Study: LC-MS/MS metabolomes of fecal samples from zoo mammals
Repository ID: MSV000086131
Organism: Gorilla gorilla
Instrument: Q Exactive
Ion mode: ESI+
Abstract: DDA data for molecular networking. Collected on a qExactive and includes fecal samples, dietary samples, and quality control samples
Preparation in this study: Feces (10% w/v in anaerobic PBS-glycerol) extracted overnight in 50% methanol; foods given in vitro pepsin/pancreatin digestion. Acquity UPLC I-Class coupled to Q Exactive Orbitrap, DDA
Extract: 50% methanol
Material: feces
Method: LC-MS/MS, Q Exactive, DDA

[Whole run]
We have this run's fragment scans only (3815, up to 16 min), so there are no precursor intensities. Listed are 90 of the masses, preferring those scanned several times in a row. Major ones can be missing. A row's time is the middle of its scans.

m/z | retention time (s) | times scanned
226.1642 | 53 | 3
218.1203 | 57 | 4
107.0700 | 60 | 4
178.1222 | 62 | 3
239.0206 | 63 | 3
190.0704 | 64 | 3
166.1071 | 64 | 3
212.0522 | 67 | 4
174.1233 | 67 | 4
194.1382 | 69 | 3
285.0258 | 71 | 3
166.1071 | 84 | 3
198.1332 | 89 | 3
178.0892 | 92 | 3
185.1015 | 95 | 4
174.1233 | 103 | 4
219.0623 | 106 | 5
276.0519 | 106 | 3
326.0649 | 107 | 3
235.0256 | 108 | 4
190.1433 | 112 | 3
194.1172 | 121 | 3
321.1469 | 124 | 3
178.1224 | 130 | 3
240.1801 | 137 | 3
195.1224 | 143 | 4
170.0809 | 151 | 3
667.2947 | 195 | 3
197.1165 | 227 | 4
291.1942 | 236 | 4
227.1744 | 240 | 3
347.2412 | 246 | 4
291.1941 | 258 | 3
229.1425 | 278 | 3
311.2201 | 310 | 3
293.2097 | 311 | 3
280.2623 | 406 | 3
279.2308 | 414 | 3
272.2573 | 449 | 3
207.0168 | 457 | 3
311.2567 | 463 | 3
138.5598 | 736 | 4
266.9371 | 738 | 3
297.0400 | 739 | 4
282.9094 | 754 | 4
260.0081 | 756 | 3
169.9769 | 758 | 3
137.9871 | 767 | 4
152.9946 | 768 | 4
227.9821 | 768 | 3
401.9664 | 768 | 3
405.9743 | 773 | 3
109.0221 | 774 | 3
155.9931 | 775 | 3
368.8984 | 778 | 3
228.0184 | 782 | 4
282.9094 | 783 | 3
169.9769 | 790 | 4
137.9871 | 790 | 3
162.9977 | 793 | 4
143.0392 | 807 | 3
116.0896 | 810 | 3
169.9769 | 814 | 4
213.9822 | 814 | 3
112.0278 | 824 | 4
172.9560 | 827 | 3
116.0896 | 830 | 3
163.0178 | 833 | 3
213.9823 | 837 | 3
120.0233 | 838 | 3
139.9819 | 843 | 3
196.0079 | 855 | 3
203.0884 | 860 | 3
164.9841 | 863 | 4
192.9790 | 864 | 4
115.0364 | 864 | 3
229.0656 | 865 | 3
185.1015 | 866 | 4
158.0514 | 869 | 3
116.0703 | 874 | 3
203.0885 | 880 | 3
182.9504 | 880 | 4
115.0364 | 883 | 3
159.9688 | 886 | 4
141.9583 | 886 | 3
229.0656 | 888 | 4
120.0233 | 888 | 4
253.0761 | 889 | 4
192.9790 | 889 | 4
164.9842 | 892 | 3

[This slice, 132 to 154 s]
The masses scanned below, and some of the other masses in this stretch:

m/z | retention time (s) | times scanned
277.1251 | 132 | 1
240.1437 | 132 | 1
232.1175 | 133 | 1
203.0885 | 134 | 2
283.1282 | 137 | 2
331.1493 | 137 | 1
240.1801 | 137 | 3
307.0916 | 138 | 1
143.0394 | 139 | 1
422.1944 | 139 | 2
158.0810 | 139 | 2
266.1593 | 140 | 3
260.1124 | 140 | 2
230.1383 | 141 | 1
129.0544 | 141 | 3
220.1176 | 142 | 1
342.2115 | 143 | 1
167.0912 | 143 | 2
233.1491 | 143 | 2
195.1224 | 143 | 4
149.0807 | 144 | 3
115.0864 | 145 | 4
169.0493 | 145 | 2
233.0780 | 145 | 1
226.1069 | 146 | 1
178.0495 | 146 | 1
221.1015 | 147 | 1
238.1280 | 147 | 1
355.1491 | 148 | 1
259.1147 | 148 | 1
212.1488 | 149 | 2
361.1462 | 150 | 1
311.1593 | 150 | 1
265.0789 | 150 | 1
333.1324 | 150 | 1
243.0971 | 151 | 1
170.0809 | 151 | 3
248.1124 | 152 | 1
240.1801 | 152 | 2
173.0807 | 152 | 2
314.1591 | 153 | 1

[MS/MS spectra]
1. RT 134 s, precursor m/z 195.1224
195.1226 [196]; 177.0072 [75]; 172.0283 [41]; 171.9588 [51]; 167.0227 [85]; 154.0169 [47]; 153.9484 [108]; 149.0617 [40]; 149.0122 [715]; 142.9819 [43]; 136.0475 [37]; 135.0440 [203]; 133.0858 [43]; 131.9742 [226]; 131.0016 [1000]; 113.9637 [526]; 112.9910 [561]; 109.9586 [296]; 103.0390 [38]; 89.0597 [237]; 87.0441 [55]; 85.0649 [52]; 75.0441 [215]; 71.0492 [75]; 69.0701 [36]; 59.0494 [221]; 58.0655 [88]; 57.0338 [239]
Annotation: Tentative composition C8H19O5+. Much of the strong signal is not assigned to this ion.

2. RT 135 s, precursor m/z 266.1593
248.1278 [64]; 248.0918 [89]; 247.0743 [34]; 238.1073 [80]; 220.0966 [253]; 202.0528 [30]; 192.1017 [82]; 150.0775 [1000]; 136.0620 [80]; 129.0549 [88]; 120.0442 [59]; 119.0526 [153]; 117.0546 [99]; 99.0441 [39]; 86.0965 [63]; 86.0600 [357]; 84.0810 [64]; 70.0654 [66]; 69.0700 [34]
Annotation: By mass alone: 150.0775 C6H8N5+, 117.0546 C5H9O3+, 86.0965 C5H12N+, 86.0600 C4H8NO+, 84.0810 C5H10N+, 70.0654 C4H8N+. No confident formula. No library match.

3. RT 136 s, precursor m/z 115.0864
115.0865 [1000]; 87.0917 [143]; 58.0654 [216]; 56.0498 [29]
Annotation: Tentatively 1,3-Dimethyl-2-imidazolidinone, CN1CCN(C)C1=O (C5H10N2O, [M+H]+). Estimated probability 0.68.
Structure candidates for C5H10N2O [M+H]+, most likely first:
1,3-Dimethyl-2-imidazolidinone, CN1CCN(C)C1=O: 0.68
1-methylpiperazin-2-one, CN1CCNCC1=O: 0.07
something else: 0.25
Assigned peaks:
56.0498 = C3H6N+ (loss of C2H5NO)
58.0654 = C3H8N+ (loss of C2H3NO)
87.0917 = C4H11N2+ (loss of CO)
115.0865 = C5H11N2O+ precursor

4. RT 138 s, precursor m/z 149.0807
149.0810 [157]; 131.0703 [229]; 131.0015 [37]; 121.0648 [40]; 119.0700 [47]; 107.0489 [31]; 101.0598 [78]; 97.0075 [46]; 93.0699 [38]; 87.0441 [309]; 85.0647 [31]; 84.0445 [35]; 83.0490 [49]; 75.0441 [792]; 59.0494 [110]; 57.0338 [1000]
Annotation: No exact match. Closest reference: Ethylene glycol diglycidyl ether, C(COCC1CO1)OCC1CO1 ([M+H]+ 175.0965), shifted by -26.0157 (-C2H2). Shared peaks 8, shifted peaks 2. That gives C6H12O4 ([M+H]+). The formula is firmer than the structure.
Assigned peaks:
57.0338 = C3H5O+ (loss of C3H8O3)
59.0494 = C3H7O+ (loss of C3H6O3)
75.0441 = C3H7O2+ (loss of C3H6O2)
83.0490 = C5H7O+
87.0441 = C4H7O2+ (loss of C2H6O2)
101.0598 = C5H9O2+ (loss of CH4O2)
119.0700 = C5H11O3+ (loss of CH2O)
131.0703 = C6H11O3+ (loss of H2O)
149.0810 = C6H13O4+ precursor

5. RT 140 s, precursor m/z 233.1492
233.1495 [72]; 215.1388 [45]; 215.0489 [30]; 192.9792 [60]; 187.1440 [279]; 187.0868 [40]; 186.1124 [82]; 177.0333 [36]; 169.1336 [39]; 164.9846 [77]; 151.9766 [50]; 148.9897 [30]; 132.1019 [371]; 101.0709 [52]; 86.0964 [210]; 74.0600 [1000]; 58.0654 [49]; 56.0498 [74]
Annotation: Ion C10H21N2O4+, likely [M+H]+ of C10H20N2O4; structure open. Estimated probability 0.96. Likely class: Carboxylic acids and derivatives.
Assigned peaks:
56.0498 = C3H6N+
58.0654 = C3H8N+
74.0600 = C3H8NO+
86.0964 = C5H12N+
101.0709 = C4H9N2O+
132.1019 = C6H14NO2+
186.1124 = C9H16NO3+ (loss of CH5NO)
187.1440 = C9H19N2O2+ (loss of CH2O2)
215.1388 = C10H19N2O3+ (loss of H2O)
233.1495 = C10H21N2O4+ precursor

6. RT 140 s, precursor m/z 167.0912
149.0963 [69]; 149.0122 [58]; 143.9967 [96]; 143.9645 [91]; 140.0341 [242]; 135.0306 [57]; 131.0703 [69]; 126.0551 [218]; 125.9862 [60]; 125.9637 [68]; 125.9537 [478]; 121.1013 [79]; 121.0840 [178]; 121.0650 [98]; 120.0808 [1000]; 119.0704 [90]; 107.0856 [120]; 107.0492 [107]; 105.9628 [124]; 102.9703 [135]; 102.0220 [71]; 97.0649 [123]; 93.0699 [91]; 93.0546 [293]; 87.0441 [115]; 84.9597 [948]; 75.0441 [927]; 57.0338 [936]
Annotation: By mass alone: 119.0704 C5H11O3+, 93.0546 C3H9O3+, 75.0441 C3H7O2+. No confident formula. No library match.

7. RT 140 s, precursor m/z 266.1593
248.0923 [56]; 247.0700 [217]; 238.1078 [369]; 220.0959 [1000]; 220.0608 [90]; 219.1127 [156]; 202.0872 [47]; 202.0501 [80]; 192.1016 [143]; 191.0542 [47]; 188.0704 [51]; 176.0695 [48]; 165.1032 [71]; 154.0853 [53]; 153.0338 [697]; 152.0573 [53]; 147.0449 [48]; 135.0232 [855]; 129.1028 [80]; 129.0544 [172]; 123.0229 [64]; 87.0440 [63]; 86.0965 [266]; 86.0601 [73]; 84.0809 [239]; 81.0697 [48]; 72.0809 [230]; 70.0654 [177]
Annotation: Neutral losses: C6H12O6 to 86.0965. By mass alone: 129.1028 C6H13N2O+, 87.0440 C4H7O2+, 86.0965 C5H12N+, 86.0601 C4H8NO+, 84.0809 C5H10N+, 72.0809 C4H10N+, 70.0654 C4H8N+. Often a marker: 86.0965 (leucine or isoleucine immonium), 84.0809 (lysine or pipecolate immonium), 70.0654 (proline immonium); isomers are possible. No confident formula. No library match.

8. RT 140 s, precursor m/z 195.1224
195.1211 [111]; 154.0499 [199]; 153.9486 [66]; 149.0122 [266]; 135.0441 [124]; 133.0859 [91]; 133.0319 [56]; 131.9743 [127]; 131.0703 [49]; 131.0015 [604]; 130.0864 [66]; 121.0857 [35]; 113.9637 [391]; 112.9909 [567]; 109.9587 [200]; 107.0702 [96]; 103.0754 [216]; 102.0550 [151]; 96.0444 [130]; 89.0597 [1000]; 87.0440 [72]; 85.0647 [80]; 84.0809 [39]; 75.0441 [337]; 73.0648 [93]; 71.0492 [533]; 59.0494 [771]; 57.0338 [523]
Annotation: Ion C8H19O5+, likely [M+H]+ of C8H18O5; structure open. Estimated probability 0.96.
Structure candidates for C8H18O5 [M+H]+, most likely first:
3-(2,3-dimethoxypropoxy)propane-1,2-diol, COCC(COCC(O)CO)OC: 0.14
3-(3-hydroxy-2-methoxypropoxy)-2-methoxypropan-1-ol, COC(CO)COCC(CO)OC: 0.05
1-(2-hydroxy-3-methoxypropoxy)-3-methoxypropan-2-ol, COCC(O)COCC(O)COC: 0.04
2-(1-hydroxy-3-methoxypropan-2-yl)oxy-3-methoxypropan-1-ol, COCC(CO)OC(CO)COC: 0.03
3-(1,3-dimethoxypropan-2-yloxy)propane-1,2-diol, COCC(COC)OCC(O)CO: 0.03
something else: 0.71
Assigned peaks:
57.0338 = C3H5O+
59.0494 = C3H7O+
71.0492 = C4H7O+
73.0648 = C4H9O+
75.0441 = C3H7O2+
85.0647 = C5H9O+
87.0440 = C4H7O2+
89.0597 = C4H9O2+
103.0754 = C5H11O2+ (loss of C3H8O3)
107.0702 = C4H11O3+ (loss of C4H8O2)
131.0703 = C6H11O3+
133.0859 = C6H13O3+ (loss of C2H6O2)
195.1211 = C8H19O5+ precursor

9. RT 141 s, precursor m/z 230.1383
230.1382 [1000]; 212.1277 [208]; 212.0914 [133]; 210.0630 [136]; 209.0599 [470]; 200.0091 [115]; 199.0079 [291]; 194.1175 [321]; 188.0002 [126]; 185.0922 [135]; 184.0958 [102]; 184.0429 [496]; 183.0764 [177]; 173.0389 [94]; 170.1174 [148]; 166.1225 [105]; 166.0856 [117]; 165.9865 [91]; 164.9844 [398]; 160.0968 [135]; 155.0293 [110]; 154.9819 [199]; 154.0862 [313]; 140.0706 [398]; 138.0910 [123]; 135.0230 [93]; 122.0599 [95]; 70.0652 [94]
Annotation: Tentative composition C11H20NO4+. A better scan would help confirm this.

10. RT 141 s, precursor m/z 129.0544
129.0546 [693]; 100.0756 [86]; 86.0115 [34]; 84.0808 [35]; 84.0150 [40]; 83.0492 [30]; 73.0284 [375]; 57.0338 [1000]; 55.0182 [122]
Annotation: The ion is C6H9O3+. Estimated probability 0.99.
Assigned peaks:
55.0182 = C3H3O+ (loss of C3H6O2)
57.0338 = C3H5O+ (loss of C3H4O2)
73.0284 = C3H5O2+ (loss of C3H4O)
129.0546 = C6H9O3+ precursor

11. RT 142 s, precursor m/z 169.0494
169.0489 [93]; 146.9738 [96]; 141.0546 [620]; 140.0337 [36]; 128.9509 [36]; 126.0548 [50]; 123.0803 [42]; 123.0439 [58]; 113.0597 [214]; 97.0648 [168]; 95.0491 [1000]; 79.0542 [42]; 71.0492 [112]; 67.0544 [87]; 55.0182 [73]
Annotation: The ion is C8H9O4+. Estimated probability 1.00.
Structure candidates for C8H8O4 [M+H]+, most likely first:
Norcantharidin, O=C1OC(=O)C2C3CCC(O3)C12: 0.35
8,10-dioxatricyclo[4.3.1.01,6]decane-7,9-dione, O=C1OC(=O)C23CCCCC12O3: 0.04
something else: 0.61
Assigned peaks:
55.0182 = C3H3O+
67.0544 = C5H7+
71.0492 = C4H7O+ (loss of C4H2O3)
79.0542 = C6H7+ (loss of C2H2O4)
95.0491 = C6H7O+ (loss of C2H2O3)
97.0648 = C6H9O+ (loss of C2O3)
113.0597 = C6H9O2+ (loss of C2O2)
123.0439 = C7H7O2+ (loss of CH2O2)
141.0546 = C7H9O3+ (loss of CO)
169.0489 = C8H9O4+ precursor

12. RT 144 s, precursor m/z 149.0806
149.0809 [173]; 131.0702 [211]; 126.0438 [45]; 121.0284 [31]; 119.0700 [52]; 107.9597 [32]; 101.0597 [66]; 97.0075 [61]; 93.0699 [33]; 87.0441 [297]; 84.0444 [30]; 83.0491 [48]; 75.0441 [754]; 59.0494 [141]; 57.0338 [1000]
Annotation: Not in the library, but it fragments like Ethylene glycol diglycidyl ether (C(COCC1CO1)OCC1CO1) offset by -26.0157 = -C2H2. 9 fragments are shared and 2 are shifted. Ion C6H13O4+, neutral C6H12O4. Treat the relationship as a lead only.
Assigned peaks:
57.0338 = C3H5O+ (loss of C3H8O3)
59.0494 = C3H7O+ (loss of C3H6O3)
75.0441 = C3H7O2+ (loss of C3H6O2)
83.0491 = C5H7O+
87.0441 = C4H7O2+ (loss of C2H6O2)
101.0597 = C5H9O2+ (loss of CH4O2)
119.0700 = C5H11O3+ (loss of CH2O)
131.0702 = C6H11O3+ (loss of H2O)
149.0809 = C6H13O4+ precursor

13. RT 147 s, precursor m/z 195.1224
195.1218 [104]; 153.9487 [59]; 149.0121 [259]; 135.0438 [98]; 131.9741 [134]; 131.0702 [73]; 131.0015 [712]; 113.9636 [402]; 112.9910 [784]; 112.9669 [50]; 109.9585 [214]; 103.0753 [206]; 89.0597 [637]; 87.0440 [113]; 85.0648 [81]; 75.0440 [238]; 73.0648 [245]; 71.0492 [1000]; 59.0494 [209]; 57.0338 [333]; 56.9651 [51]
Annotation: Ion C8H19O5+, likely [M+H]+ of C8H18O5; structure open. Estimated probability 0.97.
Structure candidates for C8H18O5 [M+H]+, most likely first:
3-(2,3-dimethoxypropoxy)propane-1,2-diol, COCC(COCC(O)CO)OC: 0.14
3-(3-hydroxy-2-methoxypropoxy)-2-methoxypropan-1-ol, COC(CO)COCC(CO)OC: 0.05
1-(2-hydroxy-3-methoxypropoxy)-3-methoxypropan-2-ol, COCC(O)COCC(O)COC: 0.04
2-(1-hydroxy-3-methoxypropan-2-yl)oxy-3-methoxypropan-1-ol, COCC(CO)OC(CO)COC: 0.03
3-(1,3-dimethoxypropan-2-yloxy)propane-1,2-diol, COCC(COC)OCC(O)CO: 0.03
something else: 0.71
Assigned peaks:
57.0338 = C3H5O+
59.0494 = C3H7O+
71.0492 = C4H7O+
73.0648 = C4H9O+
75.0440 = C3H7O2+
85.0648 = C5H9O+
87.0440 = C4H7O2+
89.0597 = C4H9O2+
103.0753 = C5H11O2+ (loss of C3H8O3)
131.0702 = C6H11O3+
195.1218 = C8H19O5+ precursor

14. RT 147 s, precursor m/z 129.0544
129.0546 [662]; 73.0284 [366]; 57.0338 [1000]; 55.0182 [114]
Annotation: The ion is C6H9O3+. Estimated probability 0.99.
Assigned peaks:
55.0182 = C3H3O+ (loss of C3H6O2)
57.0338 = C3H5O+ (loss of C3H4O2)
73.0284 = C3H5O2+ (loss of C3H4O)
129.0546 = C6H9O3+ precursor

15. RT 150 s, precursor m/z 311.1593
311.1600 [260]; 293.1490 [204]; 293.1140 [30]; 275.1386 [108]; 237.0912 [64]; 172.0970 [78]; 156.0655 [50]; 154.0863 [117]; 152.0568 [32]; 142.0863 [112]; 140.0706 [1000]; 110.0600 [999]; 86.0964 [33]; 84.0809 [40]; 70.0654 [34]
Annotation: The ion is C15H23N2O5+. Estimated probability 0.98.
Assigned peaks:
110.0600 = C6H8NO+
140.0706 = C7H10NO2+
142.0863 = C7H12NO2+
154.0863 = C8H12NO2+
156.0655 = C7H10NO3+
172.0970 = C8H14NO3+
275.1386 = C15H19N2O3+ (loss of 2 H2O)
293.1490 = C15H21N2O4+ (loss of H2O)
311.1600 = C15H23N2O5+ precursor

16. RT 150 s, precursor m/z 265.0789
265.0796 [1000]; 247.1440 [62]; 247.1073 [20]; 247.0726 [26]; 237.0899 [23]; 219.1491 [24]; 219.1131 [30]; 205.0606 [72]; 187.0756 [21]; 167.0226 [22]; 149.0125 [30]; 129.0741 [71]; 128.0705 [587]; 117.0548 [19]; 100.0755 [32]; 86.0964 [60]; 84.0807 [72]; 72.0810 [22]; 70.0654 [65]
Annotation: The ion is C10H14N2NaO5+. Another ion of the same compound would help confirm this. Estimated probability 0.92.
Assigned peaks:
70.0654 = C4H8N+
84.0807 = C5H10N+
86.0964 = C5H12N+
100.0755 = C5H10NO+
128.0705 = C6H10NO2+
205.0606 = C10H9N2O3+
265.0796 = C10H14N2NaO5+ precursor

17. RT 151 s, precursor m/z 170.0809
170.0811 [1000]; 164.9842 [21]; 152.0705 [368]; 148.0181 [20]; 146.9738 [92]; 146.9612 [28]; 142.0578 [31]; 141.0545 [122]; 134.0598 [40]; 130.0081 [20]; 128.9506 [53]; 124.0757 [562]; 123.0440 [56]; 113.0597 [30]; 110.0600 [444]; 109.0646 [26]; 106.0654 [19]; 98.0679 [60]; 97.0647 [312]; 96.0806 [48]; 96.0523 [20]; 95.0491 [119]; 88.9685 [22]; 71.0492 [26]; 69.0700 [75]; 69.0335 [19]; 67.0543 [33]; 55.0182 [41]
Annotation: The ion is C8H12NO3+. Estimated probability 0.98.
Assigned peaks:
55.0182 = C3H3O+
67.0543 = C5H7+
69.0700 = C5H9+
71.0492 = C4H7O+ (loss of C4H5NO2)
95.0491 = C6H7O+ (loss of C2H5NO2)
96.0806 = C6H10N+ (loss of C2H2O3)
97.0647 = C6H9O+ (loss of C2H3NO2)
109.0646 = C7H9O+ (loss of CH3NO2)
110.0600 = C6H8NO+ (loss of C2H4O2)
113.0597 = C6H9O2+ (loss of C2H3NO)
123.0440 = C7H7O2+ (loss of CH5NO)
124.0757 = C7H10NO+ (loss of CH2O2)
134.0598 = C8H8NO+ (loss of 2 H2O)
141.0545 = C7H9O3+ (loss of CH3N)
152.0705 = C8H10NO2+ (loss of H2O)
170.0811 = C8H12NO3+ precursor

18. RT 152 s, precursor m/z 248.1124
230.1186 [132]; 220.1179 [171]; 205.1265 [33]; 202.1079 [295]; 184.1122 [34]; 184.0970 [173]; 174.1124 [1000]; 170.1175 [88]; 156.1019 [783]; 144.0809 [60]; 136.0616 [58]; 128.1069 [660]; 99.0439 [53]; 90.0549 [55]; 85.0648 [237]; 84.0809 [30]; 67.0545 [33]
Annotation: Ion C10H18NO6+, likely [M+H]+ of C10H17NO6; structure open. Estimated probability 0.97.
Assigned peaks:
85.0648 = C5H9O+
90.0549 = C3H8NO2+
99.0439 = C5H7O2+
128.1069 = C7H14NO+
156.1019 = C8H14NO2+ (loss of C2H4O4)
170.1175 = C9H16NO2+ (loss of CH2O4)
174.1124 = C8H16NO3+ (loss of C2H2O3)
184.0970 = C9H14NO3+ (loss of CH2O2 + H2O)
202.1079 = C9H16NO4+ (loss of CH2O2)
220.1179 = C9H18NO5+ (loss of CO)

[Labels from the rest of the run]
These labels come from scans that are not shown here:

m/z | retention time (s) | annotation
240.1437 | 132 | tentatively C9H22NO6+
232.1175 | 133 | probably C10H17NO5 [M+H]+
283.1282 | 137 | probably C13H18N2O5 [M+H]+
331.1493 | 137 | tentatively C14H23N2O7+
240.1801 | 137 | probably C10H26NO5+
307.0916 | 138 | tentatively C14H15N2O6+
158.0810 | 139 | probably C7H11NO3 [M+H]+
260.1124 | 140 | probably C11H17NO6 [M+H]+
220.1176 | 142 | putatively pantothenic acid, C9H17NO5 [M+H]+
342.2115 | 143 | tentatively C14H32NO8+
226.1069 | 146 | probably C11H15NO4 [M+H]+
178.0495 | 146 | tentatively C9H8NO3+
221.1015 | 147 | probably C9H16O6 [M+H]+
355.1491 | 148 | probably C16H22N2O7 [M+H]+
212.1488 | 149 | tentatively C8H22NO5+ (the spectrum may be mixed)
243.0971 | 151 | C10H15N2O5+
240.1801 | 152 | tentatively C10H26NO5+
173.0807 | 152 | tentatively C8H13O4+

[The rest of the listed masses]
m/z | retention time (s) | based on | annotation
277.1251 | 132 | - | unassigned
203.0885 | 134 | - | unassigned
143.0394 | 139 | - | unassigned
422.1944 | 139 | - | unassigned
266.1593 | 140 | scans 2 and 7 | unassigned
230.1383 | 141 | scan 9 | tentatively C11H20NO4+
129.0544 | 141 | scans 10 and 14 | C6H9O3+
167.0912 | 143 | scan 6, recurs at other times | unassigned (perhaps background, or a peak's tail)
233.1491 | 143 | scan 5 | probably C10H20N2O4 [M+H]+
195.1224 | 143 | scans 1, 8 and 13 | probably C8H18O5 [M+H]+
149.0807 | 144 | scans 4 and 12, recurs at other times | probably C6H12O4 [M+H]+ (perhaps background, or a peak's tail)
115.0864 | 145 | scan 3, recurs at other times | tentatively 1,3-Dimethyl-2-imidazolidinone, C5H10N2O [M+H]+ (perhaps background, or a peak's tail)
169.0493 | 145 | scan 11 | C8H9O4+
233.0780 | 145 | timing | probably [M+K]+ of the molecule that gives 195.1224 (C8H18O5)
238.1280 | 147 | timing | probably [M+NH4]+ of the molecule that gives 221.1015 (C9H16O6)
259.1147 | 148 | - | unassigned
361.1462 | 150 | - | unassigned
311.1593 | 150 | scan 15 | C15H23N2O5+
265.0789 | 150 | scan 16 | probably C10H14N2NaO5+
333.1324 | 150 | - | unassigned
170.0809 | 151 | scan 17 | C8H12NO3+
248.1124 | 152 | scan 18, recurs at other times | probably C10H17NO6 [M+H]+ (perhaps background, or a peak's tail)
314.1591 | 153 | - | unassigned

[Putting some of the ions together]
- At 143 s, 2 masses probably come from one molecule, C8H18O5: 195.1224 [M+H]+ and 233.0780 [M+K]+.
- At 147 s, 2 masses probably come from one molecule, C9H16O6: 221.1015 [M+H]+ and 238.1280 [M+NH4]+.